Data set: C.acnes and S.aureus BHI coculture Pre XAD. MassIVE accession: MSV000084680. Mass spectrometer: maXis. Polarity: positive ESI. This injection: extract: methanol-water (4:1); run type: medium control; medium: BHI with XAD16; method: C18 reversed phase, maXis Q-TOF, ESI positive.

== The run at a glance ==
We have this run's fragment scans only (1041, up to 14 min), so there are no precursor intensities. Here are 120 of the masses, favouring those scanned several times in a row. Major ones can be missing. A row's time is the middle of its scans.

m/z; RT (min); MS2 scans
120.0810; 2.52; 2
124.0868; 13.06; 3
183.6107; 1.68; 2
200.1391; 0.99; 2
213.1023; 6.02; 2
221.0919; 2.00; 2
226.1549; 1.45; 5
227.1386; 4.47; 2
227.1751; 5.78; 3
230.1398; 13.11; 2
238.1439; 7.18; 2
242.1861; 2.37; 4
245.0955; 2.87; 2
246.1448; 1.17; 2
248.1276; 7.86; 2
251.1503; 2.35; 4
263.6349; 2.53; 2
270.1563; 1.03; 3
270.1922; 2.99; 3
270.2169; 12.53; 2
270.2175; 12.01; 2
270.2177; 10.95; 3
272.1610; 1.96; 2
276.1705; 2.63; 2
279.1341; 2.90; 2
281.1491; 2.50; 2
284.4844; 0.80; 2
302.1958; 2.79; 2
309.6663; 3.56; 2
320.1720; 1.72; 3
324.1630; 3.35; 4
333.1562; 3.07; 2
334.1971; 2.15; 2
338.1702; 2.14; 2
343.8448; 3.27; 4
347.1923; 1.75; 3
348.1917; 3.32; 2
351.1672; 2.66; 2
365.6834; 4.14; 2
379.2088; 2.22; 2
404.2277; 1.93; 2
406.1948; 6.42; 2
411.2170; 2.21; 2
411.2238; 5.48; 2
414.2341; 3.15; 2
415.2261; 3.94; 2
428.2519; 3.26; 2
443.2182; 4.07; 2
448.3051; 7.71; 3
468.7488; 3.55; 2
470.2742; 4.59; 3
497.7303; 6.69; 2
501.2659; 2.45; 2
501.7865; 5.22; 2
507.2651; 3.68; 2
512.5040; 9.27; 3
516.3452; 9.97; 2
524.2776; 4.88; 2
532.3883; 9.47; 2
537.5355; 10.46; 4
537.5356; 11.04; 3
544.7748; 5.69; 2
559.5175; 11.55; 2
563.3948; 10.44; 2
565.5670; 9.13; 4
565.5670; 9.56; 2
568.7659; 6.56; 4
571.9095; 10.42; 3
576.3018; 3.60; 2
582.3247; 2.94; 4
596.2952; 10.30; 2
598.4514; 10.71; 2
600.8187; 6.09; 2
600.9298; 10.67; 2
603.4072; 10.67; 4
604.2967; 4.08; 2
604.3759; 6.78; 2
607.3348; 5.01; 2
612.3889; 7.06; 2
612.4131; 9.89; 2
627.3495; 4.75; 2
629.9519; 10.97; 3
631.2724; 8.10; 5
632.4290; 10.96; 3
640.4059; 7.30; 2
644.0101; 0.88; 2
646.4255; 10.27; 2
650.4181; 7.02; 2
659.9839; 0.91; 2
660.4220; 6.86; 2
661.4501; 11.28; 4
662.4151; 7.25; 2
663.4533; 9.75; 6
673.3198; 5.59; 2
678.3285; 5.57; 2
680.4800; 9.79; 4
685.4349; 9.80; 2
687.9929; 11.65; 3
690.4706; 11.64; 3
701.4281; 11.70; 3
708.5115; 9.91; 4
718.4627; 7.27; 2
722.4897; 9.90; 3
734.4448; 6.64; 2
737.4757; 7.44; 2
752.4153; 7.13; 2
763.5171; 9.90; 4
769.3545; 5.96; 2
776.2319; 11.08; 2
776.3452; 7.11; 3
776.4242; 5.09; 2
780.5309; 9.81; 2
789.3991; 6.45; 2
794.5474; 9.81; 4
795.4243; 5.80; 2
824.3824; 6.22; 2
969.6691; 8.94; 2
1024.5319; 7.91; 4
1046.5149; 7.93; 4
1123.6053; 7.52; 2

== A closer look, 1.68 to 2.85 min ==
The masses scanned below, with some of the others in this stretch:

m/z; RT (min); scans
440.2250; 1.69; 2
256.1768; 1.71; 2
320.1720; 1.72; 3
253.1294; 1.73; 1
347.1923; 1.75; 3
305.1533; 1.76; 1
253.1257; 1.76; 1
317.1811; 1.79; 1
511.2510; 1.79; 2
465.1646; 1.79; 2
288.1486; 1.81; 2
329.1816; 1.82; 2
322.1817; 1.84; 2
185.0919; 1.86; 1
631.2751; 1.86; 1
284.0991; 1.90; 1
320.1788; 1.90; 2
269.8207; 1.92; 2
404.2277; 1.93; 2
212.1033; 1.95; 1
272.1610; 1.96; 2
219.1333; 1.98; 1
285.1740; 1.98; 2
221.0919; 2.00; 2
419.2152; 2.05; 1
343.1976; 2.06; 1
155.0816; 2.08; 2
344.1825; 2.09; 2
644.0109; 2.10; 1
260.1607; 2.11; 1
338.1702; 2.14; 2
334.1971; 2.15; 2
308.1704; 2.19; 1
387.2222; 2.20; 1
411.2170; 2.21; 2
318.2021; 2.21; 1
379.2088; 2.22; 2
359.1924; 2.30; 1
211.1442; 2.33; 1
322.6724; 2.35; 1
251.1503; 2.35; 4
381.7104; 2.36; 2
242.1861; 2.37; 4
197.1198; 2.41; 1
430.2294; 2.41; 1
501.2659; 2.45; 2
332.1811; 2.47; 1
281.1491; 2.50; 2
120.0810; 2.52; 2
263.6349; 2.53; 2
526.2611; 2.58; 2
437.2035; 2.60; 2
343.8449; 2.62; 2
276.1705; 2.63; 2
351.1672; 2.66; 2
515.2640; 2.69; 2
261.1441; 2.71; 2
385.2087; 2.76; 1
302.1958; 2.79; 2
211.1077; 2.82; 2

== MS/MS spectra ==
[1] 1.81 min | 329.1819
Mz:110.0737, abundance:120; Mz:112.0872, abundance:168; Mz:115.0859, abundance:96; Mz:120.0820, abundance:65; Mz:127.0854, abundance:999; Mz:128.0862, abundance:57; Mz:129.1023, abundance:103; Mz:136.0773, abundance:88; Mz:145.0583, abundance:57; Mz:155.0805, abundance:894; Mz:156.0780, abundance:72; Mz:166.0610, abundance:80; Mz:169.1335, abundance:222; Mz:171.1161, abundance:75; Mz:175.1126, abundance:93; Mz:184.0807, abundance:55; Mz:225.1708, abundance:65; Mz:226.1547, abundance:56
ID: Ion C14H25N4O5+, likely [M+H]+ of C14H24N4O5; structure open. Confidence 0.89. Likely class: Polypeptides.
Peak assignments: 112.0872 C5H10N3+ | 115.0859 C5H11N2O+ | 127.0854 C6H11N2O+ | 129.1023 C6H13N2O+ | 155.0805 C7H11N2O2+ | 166.0610 C7H8N3O2+ | 169.1335 C9H17N2O+ | 225.1708 C11H21N4O+ | 226.1547 C11H20N3O2+
Possible structures for C14H24N4O5 [M+H]+ (probability): CC(C)C(NC(=O)C1CCCN1C(=O)CN)C(=O)NCC(=O)O (in silico) 17% | something else 83%

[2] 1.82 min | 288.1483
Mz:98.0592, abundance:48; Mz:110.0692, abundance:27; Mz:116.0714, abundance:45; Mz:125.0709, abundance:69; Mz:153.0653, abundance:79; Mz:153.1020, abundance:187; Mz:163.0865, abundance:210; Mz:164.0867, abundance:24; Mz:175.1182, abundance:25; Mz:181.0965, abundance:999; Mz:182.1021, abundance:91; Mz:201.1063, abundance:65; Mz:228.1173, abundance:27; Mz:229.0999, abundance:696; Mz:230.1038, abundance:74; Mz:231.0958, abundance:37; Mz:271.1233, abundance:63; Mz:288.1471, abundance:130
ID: Ion C11H22N5O2S+, likely [M+H]+ of C11H21N5O2S; structure open. Confidence 0.90.
Peak assignments: 98.0592 C5H8NO+ | 125.0709 C6H9N2O+ | 153.0653 C7H9N2O2+ | 153.1020 C8H13N2O+ | 163.0865 C9H11N2O+ | 181.0965 C9H13N2O2+ | 229.0999 C10H17N2O2S+ | 288.1471 C11H22N5O2S+ precursor
Possible structures for C11H21N5O2S [M+H]+ (probability): CSCCC1NC(=O)C(CCCNC(=N)N)NC1=O (in silico) 20% | something else 80%

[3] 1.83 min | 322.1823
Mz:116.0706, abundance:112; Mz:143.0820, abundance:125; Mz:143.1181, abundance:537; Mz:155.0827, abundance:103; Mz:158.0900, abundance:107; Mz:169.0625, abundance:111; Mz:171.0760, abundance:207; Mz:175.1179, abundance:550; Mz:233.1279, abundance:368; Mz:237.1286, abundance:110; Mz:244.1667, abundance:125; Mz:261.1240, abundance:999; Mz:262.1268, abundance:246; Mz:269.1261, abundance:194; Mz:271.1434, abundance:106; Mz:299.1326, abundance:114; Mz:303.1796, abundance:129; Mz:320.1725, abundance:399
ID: Small ions: 116.0706 C5H10NO2+.

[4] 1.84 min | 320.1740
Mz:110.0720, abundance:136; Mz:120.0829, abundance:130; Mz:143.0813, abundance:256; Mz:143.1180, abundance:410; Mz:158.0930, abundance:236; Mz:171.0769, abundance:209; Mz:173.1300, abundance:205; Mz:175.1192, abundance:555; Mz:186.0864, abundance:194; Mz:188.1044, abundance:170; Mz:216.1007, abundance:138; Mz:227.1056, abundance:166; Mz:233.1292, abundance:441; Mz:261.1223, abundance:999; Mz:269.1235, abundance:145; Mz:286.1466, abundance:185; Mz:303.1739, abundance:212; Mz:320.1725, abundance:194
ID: Small ions: 143.1180 C7H15N2O+, 143.0813 C6H11N2O2+.

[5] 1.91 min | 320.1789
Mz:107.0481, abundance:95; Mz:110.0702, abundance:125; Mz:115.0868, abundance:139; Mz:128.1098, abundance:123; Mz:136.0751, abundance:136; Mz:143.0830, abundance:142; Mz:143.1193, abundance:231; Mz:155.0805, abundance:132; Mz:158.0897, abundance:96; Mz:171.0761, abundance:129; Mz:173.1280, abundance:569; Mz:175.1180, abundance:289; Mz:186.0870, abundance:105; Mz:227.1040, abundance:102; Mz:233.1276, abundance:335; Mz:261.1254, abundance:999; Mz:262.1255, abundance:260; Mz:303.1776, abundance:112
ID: Small ions: 115.0868 C5H11N2O+.

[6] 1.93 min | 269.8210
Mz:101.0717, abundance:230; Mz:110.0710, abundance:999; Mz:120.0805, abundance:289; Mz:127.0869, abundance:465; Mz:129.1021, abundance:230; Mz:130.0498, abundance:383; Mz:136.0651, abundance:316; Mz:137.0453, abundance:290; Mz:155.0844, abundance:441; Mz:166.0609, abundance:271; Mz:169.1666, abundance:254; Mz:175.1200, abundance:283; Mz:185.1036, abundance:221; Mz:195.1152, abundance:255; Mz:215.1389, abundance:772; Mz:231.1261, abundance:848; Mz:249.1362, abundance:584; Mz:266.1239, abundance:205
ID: Unknown.

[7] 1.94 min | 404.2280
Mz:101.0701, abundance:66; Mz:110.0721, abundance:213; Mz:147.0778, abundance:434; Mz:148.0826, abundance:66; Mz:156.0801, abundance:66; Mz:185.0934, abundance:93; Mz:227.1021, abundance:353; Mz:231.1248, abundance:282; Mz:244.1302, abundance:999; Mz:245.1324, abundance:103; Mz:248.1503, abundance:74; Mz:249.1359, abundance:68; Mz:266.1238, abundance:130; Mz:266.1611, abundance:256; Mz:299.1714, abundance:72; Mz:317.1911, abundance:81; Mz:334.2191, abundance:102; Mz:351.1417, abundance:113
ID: Small ions: 156.0801 C11H10N+, 101.0701 C4H9N2O+.

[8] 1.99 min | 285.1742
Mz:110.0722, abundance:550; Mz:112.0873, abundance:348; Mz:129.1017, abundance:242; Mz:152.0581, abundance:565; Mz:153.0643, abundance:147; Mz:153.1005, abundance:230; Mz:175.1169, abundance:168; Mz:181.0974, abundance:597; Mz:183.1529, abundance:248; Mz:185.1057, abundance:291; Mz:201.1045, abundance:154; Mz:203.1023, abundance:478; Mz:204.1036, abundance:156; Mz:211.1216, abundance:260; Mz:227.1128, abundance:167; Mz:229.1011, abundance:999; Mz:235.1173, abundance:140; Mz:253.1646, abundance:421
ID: No confident match or formula.

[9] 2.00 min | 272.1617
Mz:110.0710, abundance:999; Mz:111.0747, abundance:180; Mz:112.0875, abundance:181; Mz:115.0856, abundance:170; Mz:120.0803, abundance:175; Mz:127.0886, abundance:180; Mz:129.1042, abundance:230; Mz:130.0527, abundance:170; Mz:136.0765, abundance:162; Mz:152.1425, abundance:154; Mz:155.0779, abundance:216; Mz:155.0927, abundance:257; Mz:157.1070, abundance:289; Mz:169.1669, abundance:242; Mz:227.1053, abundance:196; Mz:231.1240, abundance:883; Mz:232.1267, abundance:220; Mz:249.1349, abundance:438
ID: Best ion formula, uncertain: C12H22N3O4+. A better scan would help confirm this. Some main peaks are unassigned, so the spectrum may be mixed.

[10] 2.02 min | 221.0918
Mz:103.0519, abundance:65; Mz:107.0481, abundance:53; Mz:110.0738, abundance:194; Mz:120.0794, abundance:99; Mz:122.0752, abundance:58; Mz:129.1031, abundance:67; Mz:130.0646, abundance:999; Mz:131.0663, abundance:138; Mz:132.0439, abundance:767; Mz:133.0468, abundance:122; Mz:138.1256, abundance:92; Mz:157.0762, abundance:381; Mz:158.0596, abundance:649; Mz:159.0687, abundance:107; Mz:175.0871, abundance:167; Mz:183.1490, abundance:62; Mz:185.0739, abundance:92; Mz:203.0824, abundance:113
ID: Tentatively Oxindolylalanine, NC(CC1C(=O)Nc2ccccc21)C(=O)O (C11H12N2O3, [M+H]+). A better scan would help confirm this. Confidence 0.51.
Peak assignments: 107.0481 C7H7O+ | 130.0646 C9H8N+ | 132.0439 C8H6NO+ | 157.0762 C10H9N2+ | 158.0596 C10H8NO+ | 175.0871 C10H11N2O+
Possible structures for C11H12N2O3 [M+H]+ (probability): Oxindolylalanine, NC(CC1C(=O)Nc2ccccc21)C(=O)O 51% | 2-amino-3-(3-hydroxyindol-3-yl)propanoic acid, NC(CC1(O)C=Nc2ccccc21)C(=O)O 3% | something else 46%

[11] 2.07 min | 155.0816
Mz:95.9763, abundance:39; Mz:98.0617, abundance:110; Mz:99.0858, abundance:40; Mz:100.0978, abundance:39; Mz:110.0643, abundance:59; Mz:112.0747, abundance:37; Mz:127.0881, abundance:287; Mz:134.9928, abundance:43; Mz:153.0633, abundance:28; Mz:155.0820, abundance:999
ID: Ion formula C7H11N2O2+; adduct and structure open. A better scan would help confirm this.

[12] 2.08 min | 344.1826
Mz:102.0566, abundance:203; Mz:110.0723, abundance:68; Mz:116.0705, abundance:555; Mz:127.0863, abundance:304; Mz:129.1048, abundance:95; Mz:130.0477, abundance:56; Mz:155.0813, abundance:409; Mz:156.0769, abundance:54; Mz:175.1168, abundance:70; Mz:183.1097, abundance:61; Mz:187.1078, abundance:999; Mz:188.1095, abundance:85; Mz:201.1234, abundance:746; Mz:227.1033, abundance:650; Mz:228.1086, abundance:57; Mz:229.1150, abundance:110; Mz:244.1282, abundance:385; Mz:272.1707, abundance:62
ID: Best ion formula, uncertain: C15H26N3O6+. Confidence 0.87.
Peak assignments: 116.0705 C5H10NO2+ | 127.0863 C6H11N2O+ | 155.0813 C7H11N2O2+ | 156.0769 C6H10N3O2+ | 187.1078 C8H15N2O3+ | 201.1234 C9H17N2O3+ | 244.1282 C10H18N3O4+

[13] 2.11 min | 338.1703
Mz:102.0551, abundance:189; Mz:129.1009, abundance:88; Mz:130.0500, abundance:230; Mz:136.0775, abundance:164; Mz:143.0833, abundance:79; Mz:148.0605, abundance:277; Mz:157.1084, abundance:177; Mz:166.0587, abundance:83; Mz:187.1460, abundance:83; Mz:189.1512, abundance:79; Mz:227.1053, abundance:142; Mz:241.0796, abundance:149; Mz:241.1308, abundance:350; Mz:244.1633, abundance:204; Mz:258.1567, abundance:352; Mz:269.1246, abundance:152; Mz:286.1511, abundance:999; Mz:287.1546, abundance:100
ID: Small ions: 130.0500 C5H8NO3+, 102.0551 C4H8NO2+. Candidate ion formulas, none certain: C16H24N3O5+, score 0.18.

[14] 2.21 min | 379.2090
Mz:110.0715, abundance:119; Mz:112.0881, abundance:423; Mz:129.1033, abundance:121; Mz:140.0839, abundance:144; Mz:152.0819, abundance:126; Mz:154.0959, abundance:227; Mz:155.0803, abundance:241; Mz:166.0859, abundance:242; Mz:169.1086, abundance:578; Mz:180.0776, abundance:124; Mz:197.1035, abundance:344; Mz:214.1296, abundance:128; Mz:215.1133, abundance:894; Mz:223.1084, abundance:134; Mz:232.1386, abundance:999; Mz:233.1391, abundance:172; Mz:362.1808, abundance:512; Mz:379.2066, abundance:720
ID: Ion formula C17H27N6O4+; adduct and structure open. Confidence 1.00. Likely class: Polypeptides.
Peak assignments: 110.0715 C5H8N3+ | 152.0819 C7H10N3O+ | 155.0803 C7H11N2O2+ | 166.0859 C9H12NO2+ | 169.1086 C7H13N4O+ | 180.0776 C10H12O3+• | 197.1035 C8H13N4O2+ | 214.1296 C8H16N5O2+ | 215.1133 C8H15N4O3+ | 362.1808 C17H24N5O4+ | 379.2066 C17H27N6O4+ precursor

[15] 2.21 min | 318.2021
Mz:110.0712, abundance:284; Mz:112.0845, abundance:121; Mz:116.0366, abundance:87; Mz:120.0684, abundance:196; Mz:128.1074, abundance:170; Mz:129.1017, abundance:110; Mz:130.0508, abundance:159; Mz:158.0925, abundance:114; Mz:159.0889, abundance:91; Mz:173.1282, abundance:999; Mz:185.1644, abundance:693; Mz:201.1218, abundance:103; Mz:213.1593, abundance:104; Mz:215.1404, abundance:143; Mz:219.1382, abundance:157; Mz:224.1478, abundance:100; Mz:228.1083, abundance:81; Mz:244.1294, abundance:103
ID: Ion C14H28N3O5+, likely [M+H]+ of C14H27N3O5; structure open. Confidence 0.92.
Peak assignments: 110.0712 C5H8N3+ | 120.0684 C7H8N2+• | 128.1074 C7H14NO+ | 129.1017 C6H13N2O+ | 158.0925 C6H12N3O2+ | 173.1282 C8H17N2O2+ | 185.1644 C10H21N2O+ | 213.1593 C11H21N2O2+ | 215.1404 C13H17N3+• | 224.1478 C9H22NO5+ | 244.1294 C10H18N3O4+

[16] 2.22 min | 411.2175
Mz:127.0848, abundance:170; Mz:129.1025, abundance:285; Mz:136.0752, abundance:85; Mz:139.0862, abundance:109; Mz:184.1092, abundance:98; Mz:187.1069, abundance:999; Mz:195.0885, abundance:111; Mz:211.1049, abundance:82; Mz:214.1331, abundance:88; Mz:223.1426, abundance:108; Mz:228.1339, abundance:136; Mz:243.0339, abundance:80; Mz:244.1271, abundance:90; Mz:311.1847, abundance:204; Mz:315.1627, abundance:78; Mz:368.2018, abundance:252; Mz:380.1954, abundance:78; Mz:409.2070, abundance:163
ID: Small ions: 139.0862 C7H11N2O+, 136.0752 C8H10NO+, 129.1025 C6H13N2O+.

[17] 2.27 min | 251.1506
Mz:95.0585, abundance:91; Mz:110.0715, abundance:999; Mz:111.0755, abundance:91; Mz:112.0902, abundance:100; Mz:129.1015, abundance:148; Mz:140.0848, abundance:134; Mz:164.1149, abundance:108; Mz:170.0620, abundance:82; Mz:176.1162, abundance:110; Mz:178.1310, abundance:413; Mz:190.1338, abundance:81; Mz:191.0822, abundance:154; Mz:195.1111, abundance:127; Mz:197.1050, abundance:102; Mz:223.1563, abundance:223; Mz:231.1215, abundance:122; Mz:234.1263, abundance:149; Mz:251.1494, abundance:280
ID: Best ion formula, uncertain: C12H19N4O2+.

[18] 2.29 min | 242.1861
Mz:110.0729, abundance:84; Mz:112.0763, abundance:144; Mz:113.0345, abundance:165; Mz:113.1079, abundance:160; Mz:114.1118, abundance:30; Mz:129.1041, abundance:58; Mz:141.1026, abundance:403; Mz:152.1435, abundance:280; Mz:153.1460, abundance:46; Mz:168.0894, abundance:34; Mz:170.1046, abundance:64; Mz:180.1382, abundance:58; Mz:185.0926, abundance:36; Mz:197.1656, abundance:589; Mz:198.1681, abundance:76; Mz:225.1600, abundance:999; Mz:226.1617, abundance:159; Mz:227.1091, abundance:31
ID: Ion formula C12H24N3O2+; adduct and structure open. A better scan would help confirm this. Confidence 0.94.
Peak assignments: 112.0763 C6H10NO+ | 113.0345 C4H5N2O2+ | 113.1079 C6H13N2+ | 141.1026 C7H13N2O+ | 152.1435 C10H18N+ | 180.1382 C11H18NO+ | 225.1600 C12H21N2O2+
Possible structures for C12H23N3O2 [M+H]+ (probability): 3-(4-aminobutyl)-6-(2-methylpropyl)piperazine-2,5-dione, CC(C)CC1NC(=O)C(CCCCN)NC1=O 33% | 3-(4-aminobutyl)-6-[(2S)-butan-2-yl]piperazine-2,5-dione, CCC(C)C1NC(=O)C(CCCCN)NC1=O (in silico) 8% | something else 59%

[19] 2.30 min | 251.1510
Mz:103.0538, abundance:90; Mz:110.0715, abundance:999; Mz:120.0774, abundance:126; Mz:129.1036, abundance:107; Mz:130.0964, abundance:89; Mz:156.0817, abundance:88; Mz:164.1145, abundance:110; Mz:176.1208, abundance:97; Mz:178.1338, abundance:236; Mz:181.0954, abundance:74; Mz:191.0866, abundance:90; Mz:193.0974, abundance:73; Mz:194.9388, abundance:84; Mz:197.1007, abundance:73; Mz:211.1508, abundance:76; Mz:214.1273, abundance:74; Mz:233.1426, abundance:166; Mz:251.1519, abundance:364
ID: Ion C12H19N4O2+, likely [M+H]+ of C12H18N4O2; structure open. A better scan would help confirm this. Confidence 0.71.
Peak assignments: 103.0538 C8H7+ | 110.0715 C5H8N3+ | 120.0774 C3H10N3O2+ | 130.0964 C5H12N3O+ | 178.1338 C10H16N3+ | 193.0974 C10H13N2O2+ | 251.1519 C12H19N4O2+ precursor

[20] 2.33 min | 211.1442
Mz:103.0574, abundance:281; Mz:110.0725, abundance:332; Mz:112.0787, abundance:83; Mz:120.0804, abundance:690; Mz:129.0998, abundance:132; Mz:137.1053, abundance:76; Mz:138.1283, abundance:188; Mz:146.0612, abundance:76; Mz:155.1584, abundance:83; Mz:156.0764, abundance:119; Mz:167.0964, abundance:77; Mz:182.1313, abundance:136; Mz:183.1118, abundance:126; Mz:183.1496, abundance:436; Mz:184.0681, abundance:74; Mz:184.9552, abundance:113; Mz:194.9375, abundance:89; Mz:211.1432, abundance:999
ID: Ion formula C11H19N2O2+; adduct and structure open. Confidence 0.96.
Peak assignments: 120.0804 C8H10N+ | 138.1283 C9H16N+ | 183.1118 C9H15N2O2+ | 183.1496 C10H19N2O+ | 211.1432 C11H19N2O2+ precursor

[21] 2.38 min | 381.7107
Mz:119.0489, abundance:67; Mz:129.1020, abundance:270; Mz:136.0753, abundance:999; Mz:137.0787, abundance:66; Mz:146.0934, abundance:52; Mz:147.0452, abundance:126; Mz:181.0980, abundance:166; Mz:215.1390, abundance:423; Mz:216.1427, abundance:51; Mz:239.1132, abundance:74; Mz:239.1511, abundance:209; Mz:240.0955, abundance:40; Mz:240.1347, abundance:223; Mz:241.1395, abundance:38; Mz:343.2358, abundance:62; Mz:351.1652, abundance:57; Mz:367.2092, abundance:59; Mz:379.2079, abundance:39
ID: Small ions: 136.0753 C8H10NO+, 129.1020 C6H13N2O+. Often a marker: 136.0753 (tyrosine immonium); isomers are possible.

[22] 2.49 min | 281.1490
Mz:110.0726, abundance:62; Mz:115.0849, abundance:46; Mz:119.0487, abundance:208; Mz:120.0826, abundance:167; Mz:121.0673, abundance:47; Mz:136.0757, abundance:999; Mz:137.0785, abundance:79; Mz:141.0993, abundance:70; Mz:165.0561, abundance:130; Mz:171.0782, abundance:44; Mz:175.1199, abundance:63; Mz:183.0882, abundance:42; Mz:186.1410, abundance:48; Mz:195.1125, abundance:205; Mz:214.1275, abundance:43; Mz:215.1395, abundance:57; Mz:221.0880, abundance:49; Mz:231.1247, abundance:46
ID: Ion C14H21N2O4+, likely [M+H]+ of C14H20N2O4; structure open. Confidence 0.98. Likely class: Carboxylic acids and derivatives.
Peak assignments: 119.0487 C8H7O+ | 136.0757 C8H10NO+ | 165.0561 C12H7N+• | 195.1125 C10H15N2O2+

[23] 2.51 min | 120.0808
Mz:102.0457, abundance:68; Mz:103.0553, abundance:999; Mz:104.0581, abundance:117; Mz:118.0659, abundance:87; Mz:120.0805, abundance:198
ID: Ion formula C8H10N+; adduct and structure open. A better scan would help confirm this.

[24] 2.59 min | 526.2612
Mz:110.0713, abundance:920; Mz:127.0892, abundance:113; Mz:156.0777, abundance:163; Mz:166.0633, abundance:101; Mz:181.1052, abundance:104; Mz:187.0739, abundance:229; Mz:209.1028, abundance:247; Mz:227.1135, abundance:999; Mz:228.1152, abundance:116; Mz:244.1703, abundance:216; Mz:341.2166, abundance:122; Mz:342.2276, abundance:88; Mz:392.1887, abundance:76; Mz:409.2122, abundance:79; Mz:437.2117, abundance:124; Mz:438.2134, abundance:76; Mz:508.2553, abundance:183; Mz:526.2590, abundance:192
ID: Tentatively CC(C)CC(NC(=O)CNC(=O)C(N)CCC(=O)O)C(=O)NC(Cc1cnc[nH]1)C(=O)NC(C)C(=O)O or a related isomer (C22H35N7O8, [M+H]+). Confidence 0.52. Likely class: Polypeptides.
Peak assignments: 110.0713 C5H8N3+ | 209.1028 C9H13N4O2+ | 227.1135 C9H15N4O3+ | 392.1887 C13H26N7O7+ | 437.2117 C19H29N6O6+
Possible structures for C22H35N7O8 [M+H]+ (probability): CC(C)CC(NC(=O)CNC(=O)C(N)CCC(=O)O)C(=O)NC(Cc1cnc[nH]1)C(=O)NC(C)C(=O)O 24% | CCC(C)C(NC(=O)CNC(=O)C(N)CCC(=O)O)C(=O)NC(Cc1cnc[nH]1)C(=O)NC(C)C(=O)O (in silico) 3% | something else 73%

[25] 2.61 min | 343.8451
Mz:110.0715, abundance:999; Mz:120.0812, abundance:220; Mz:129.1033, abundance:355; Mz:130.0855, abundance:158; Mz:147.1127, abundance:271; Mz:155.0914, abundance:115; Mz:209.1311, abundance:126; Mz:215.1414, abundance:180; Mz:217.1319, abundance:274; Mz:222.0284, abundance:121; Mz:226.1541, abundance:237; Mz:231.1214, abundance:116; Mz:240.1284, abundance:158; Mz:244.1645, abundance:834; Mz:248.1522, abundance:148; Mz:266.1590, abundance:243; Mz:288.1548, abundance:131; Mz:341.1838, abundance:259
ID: Small ions: 120.0812 C8H10N+. Often a marker: 120.0812 (phenylalanine immonium); isomers are possible.

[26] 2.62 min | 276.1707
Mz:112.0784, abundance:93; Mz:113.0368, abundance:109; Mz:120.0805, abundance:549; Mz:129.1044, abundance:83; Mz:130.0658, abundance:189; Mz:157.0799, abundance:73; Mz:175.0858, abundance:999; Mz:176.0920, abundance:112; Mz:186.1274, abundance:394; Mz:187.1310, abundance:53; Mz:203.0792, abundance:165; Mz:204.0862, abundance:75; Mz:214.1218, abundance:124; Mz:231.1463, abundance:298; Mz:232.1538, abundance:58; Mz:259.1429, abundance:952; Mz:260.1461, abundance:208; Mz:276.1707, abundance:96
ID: Losses from the precursor: NH3 to 259.1429. Candidate ion formulas, none certain: C15H22N3O2+, score 0.94. The first would be C15H21N3O2 as [M+H]+. If C15H22N3O2+: peaks explained: 259.1429 C15H19N2O2+, 214.1218 C14H16NO+, 186.1274 C13H16N+, 175.0858 C10H11N2O+, 120.0805 C8H10N+.

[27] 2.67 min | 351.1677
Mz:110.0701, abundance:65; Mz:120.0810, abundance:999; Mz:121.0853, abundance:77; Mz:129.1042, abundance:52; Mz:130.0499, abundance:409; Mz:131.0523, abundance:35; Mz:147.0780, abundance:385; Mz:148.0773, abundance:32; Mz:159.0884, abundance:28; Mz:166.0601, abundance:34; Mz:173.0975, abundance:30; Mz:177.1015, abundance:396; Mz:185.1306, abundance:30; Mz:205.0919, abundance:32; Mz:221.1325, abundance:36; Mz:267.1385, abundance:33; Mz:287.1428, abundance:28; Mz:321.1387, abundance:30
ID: Tentatively Gly-Phe-Gln, NCC(=O)NC(Cc1ccccc1)C(=O)NC(CCC(N)=O)C(=O)O or a related isomer (C16H22N4O5, [M+H]+). Confidence 0.67.
Peak assignments: 110.0701 C5H8N3+ | 120.0810 C8H10N+ | 130.0499 C5H8NO3+ | 147.0780 C8H9N3+• | 177.1015 C10H13N2O+

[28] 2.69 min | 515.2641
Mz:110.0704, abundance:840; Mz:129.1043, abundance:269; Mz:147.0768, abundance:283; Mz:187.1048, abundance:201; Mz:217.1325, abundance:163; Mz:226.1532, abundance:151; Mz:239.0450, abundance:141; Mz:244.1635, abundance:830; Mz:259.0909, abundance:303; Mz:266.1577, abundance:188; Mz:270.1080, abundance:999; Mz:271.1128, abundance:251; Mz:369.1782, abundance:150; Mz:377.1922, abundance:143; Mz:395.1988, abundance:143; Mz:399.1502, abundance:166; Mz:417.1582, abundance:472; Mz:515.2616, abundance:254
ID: Small ions: 110.0704 C5H8N3+. Often a marker: 110.0704 (histidine immonium); isomers are possible.

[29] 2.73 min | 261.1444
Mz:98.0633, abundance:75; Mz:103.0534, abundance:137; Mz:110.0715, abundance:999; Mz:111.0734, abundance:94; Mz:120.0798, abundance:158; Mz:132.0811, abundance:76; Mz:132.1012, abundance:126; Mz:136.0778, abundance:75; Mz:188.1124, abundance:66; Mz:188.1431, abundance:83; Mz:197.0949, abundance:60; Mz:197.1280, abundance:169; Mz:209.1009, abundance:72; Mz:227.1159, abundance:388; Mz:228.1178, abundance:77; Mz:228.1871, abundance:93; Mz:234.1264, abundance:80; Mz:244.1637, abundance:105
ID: Ion C11H21N2O5+, likely [M+H]+ of C11H20N2O5; structure open. A better scan would help confirm this. Confidence 0.78.
Peak assignments: 103.0534 C8H7+ | 120.0798 C8H10N+ | 132.0811 C9H10N+ | 132.1012 C6H14NO2+ | 197.1280 C10H17N2O2+

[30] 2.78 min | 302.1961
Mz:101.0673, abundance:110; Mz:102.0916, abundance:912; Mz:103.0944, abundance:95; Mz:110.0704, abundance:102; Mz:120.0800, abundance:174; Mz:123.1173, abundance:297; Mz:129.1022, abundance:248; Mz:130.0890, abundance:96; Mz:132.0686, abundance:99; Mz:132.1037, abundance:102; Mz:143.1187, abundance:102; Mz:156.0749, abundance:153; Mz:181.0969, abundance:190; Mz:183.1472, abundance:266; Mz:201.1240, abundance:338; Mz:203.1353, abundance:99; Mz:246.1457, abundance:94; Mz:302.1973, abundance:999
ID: Small ions: 129.1022 C6H13N2O+, 110.0704 C5H8N3+, 102.0916 C5H12NO+.

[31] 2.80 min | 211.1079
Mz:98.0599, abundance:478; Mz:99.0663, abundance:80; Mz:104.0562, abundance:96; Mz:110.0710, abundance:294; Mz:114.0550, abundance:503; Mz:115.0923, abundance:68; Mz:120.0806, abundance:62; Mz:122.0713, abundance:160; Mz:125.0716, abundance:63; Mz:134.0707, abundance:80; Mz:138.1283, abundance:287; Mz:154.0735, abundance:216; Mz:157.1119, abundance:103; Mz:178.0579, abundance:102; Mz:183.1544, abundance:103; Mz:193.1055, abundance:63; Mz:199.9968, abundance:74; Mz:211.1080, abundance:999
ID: Best ion formula, uncertain: C10H15N2O3+. A better scan would help confirm this.

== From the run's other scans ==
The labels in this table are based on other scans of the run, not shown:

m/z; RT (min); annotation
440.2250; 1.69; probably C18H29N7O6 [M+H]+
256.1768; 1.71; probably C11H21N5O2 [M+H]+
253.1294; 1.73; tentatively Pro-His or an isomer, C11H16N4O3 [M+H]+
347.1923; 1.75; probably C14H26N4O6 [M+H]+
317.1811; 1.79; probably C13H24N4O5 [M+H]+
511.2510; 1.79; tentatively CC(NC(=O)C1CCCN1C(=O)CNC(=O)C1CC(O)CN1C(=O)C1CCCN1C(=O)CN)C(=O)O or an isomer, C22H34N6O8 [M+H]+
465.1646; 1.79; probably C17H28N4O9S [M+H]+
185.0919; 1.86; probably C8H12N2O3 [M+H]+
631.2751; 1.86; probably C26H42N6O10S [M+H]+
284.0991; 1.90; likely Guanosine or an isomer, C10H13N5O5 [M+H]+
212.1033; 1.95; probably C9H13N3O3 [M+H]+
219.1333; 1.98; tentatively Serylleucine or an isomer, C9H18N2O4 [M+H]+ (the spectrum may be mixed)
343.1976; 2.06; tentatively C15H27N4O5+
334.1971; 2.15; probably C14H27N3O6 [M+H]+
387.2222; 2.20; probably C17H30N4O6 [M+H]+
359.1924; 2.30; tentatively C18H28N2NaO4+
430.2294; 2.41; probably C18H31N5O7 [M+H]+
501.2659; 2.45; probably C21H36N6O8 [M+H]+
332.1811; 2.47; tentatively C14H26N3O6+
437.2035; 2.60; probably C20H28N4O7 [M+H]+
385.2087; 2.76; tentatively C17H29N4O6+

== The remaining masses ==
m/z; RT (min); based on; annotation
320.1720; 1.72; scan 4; unknown
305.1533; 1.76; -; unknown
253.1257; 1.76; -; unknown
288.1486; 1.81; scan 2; probably C11H21N5O2S [M+H]+
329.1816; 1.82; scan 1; probably C14H24N4O5 [M+H]+
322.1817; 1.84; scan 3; unknown
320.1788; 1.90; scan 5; unknown
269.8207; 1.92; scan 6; unknown
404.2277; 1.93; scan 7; unknown
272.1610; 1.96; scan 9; tentatively C12H22N3O4+ (the spectrum may be mixed)
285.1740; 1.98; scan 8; unknown
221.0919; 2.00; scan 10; tentatively Oxindolylalanine, C11H12N2O3 [M+H]+
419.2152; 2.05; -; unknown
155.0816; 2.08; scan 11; probably C7H11N2O2+
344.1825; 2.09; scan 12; tentatively C15H26N3O6+
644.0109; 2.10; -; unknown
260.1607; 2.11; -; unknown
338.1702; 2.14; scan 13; unknown
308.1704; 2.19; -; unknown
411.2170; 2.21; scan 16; unknown
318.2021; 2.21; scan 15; probably C14H27N3O5 [M+H]+
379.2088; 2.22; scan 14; C17H27N6O4+
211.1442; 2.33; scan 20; C11H19N2O2+
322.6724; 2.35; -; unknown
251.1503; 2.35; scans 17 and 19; probably C12H18N4O2 [M+H]+
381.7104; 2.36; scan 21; unknown
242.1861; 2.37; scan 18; probably C12H24N3O2+
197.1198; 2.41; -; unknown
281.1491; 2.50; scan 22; probably C14H20N2O4 [M+H]+
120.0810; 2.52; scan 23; probably C8H10N+
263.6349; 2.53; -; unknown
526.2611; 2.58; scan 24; tentatively CC(C)CC(NC(=O)CNC(=O)C(N)CCC(=O)O)C(=O)NC(Cc1cnc[nH]1)C(=O)NC(C)C(=O)O or an isomer, C22H35N7O8 [M+H]+
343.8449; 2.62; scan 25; unknown
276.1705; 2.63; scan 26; unknown
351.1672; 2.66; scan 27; tentatively Gly-Phe-Gln or an isomer, C16H22N4O5 [M+H]+
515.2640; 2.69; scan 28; unknown
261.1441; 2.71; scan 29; probably C11H20N2O5 [M+H]+
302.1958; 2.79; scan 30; unknown
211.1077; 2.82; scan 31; tentatively C10H15N2O3+